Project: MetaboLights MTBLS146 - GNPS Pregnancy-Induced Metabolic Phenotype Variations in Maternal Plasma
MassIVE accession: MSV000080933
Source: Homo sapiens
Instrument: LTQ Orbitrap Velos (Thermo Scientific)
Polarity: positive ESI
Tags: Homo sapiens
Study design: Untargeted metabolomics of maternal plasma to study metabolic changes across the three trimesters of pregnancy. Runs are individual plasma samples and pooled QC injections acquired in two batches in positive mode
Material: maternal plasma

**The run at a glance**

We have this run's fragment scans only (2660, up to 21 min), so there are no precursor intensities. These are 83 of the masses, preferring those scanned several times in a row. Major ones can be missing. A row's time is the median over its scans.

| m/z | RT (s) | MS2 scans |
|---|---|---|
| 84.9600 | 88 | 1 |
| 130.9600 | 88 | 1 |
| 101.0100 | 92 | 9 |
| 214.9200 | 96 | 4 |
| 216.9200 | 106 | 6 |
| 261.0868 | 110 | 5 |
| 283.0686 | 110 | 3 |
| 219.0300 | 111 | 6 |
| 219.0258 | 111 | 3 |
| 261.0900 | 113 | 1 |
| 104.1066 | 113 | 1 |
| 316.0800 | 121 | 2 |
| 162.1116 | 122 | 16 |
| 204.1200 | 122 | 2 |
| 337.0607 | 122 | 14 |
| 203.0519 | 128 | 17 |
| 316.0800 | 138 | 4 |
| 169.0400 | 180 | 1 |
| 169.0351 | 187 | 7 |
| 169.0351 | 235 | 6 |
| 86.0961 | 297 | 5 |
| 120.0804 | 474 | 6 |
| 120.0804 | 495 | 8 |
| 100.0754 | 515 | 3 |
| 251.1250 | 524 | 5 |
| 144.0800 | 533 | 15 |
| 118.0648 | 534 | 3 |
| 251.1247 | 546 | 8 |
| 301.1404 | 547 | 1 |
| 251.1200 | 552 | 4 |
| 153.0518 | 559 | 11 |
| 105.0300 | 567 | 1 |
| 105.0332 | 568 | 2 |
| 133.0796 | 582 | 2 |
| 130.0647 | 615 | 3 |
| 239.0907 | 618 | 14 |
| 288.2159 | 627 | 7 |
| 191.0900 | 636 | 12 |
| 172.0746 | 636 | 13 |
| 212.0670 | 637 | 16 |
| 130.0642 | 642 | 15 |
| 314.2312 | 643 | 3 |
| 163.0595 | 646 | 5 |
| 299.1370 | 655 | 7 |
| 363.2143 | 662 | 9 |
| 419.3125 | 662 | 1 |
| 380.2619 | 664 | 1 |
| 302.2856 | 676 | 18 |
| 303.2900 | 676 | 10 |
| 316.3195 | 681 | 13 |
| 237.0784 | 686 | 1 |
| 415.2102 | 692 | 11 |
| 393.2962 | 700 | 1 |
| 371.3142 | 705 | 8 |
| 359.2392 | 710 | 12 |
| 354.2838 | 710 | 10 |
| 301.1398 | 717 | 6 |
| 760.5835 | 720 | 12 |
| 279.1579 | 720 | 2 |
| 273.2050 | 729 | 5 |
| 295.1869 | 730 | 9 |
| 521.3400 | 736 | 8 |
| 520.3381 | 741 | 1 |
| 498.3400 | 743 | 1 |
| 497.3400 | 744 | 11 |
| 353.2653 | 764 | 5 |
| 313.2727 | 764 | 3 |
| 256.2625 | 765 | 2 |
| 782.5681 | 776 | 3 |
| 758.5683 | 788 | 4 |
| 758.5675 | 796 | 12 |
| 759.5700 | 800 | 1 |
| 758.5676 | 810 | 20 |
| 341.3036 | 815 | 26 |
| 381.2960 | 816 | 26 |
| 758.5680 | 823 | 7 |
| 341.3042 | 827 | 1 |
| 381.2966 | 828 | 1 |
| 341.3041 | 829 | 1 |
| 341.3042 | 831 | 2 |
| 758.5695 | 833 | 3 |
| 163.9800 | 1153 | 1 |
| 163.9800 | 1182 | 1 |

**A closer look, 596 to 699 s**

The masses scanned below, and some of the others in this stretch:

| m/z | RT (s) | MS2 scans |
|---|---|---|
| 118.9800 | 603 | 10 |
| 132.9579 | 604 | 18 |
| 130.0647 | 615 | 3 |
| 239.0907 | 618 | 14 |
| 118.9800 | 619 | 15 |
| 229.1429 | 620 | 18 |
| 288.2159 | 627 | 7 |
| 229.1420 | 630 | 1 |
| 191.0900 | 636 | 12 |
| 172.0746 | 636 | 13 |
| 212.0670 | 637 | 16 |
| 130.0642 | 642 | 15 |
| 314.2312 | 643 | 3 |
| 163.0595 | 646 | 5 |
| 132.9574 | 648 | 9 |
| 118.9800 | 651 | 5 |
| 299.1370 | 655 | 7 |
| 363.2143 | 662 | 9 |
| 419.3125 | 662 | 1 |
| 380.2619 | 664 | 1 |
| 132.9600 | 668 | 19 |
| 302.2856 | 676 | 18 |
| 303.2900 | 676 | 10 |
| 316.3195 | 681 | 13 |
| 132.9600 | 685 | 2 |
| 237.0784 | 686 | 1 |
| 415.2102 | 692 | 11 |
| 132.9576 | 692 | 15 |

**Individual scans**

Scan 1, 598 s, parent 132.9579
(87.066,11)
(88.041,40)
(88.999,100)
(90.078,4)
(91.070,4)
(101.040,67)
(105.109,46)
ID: Reads as inorganic or metal-containing ion. This scan alone may not settle the call.

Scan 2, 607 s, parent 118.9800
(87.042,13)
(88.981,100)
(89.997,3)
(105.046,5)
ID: Reads as inorganic or metal-containing ion. This scan alone may not settle the call.

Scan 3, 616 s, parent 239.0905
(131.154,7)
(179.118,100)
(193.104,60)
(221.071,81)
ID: Ion formula probably C12H15O5+. This scan alone may not settle the call. Much of the strong signal is not assigned to this ion.

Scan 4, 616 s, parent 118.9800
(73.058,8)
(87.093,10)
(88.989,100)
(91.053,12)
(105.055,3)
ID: Reads as inorganic or metal-containing ion. This scan alone may not settle the call.

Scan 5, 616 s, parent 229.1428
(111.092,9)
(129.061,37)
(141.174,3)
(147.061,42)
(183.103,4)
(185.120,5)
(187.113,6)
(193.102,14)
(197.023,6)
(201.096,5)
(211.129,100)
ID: Ion formula probably C12H21O4+. This scan alone may not settle the call.

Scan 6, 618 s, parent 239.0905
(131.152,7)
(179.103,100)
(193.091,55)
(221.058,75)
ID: Ion formula probably C12H15O5+. This scan alone may not settle the call. Much of the strong signal is not assigned to this ion.

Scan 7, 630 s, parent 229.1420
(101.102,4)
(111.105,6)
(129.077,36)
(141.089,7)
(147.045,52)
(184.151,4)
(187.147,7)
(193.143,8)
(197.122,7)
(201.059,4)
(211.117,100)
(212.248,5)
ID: Ion formula probably C12H21O4+. This scan alone may not settle the call. Much of the strong signal is not assigned to this ion.

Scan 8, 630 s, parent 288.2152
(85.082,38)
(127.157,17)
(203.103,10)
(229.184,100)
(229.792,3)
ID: Ion formula probably C15H30NO4+. This scan alone may not settle the call. Much of the strong signal is not assigned to this ion.

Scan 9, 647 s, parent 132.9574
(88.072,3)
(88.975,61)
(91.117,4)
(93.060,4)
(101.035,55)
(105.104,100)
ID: Reads as inorganic or metal-containing ion. This scan alone may not settle the call.

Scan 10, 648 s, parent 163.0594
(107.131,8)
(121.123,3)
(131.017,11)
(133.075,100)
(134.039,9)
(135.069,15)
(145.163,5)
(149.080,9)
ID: Ion formula probably C6H11O5+. This scan alone may not settle the call. Much of the strong signal is not assigned to this ion.

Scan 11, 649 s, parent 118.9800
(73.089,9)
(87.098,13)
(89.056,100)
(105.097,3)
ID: Reads as inorganic or metal-containing ion. This scan alone may not settle the call.

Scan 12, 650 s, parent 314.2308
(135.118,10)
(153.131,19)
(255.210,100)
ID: Ion formula probably C17H32NO4+. This scan alone may not settle the call. Much of the strong signal is not assigned to this ion.

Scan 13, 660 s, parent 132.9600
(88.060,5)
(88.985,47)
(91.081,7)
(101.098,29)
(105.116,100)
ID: Reads as inorganic or metal-containing ion. This scan alone may not settle the call.

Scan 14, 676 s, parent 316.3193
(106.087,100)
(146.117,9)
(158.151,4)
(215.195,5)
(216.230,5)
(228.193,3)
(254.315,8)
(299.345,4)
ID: Ion formula probably C19H42NO2+.

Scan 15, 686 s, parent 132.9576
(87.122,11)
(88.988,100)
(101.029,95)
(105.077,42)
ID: Reads as inorganic or metal-containing ion. This scan alone may not settle the call.

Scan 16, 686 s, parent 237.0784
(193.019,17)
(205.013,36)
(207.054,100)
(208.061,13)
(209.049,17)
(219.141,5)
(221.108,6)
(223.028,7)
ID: Reads as siloxane background ion. This scan alone may not settle the call.

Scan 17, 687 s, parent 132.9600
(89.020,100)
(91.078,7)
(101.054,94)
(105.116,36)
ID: Reads as inorganic or metal-containing ion. This scan alone may not settle the call.

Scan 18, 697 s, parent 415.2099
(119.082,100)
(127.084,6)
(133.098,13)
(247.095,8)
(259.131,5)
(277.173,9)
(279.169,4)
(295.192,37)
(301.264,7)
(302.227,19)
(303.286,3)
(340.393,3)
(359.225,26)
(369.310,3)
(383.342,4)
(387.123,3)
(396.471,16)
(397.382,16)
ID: Ion formula probably C24H31O6+. This scan alone may not settle the call. Much of the strong signal is not assigned to this ion.

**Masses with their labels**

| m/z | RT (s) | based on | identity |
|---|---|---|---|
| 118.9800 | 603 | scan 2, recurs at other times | probably an inorganic or metal-containing ion (perhaps background, or a peak's tail) |
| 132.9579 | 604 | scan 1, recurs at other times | probably an inorganic or metal-containing ion (perhaps background, or a peak's tail) |
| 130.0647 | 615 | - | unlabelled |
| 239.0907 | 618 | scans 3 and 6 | tentatively C12H15O5+ (the spectrum may be mixed) |
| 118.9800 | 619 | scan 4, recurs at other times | probably an inorganic or metal-containing ion (perhaps background, or a peak's tail) |
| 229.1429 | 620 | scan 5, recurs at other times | tentatively C12H21O4+ (perhaps background, or a peak's tail) |
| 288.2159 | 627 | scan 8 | tentatively C15H30NO4+ (the spectrum may be mixed) |
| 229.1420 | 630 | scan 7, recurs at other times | tentatively C12H21O4+ (the spectrum may be mixed) (perhaps background, or a peak's tail) |
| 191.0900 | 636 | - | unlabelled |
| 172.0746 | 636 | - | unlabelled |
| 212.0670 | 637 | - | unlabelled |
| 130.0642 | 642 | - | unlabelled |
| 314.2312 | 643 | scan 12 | tentatively C17H32NO4+ (the spectrum may be mixed) |
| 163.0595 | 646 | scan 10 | tentatively C6H11O5+ (the spectrum may be mixed) |
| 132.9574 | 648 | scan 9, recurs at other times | probably an inorganic or metal-containing ion (perhaps background, or a peak's tail) |
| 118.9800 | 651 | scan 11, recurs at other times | probably an inorganic or metal-containing ion (perhaps background, or a peak's tail) |
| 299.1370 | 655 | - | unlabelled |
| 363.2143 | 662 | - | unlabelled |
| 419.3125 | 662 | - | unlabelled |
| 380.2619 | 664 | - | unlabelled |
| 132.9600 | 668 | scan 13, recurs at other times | probably an inorganic or metal-containing ion (perhaps background, or a peak's tail) |
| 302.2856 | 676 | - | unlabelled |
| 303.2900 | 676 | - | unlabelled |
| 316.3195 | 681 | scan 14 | tentatively C19H42NO2+ |
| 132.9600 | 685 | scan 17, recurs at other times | probably an inorganic or metal-containing ion (perhaps background, or a peak's tail) |
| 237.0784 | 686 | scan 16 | probably a siloxane background ion |
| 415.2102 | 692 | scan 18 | tentatively C24H31O6+ (the spectrum may be mixed) |
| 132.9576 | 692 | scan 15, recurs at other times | probably an inorganic or metal-containing ion (perhaps background, or a peak's tail) |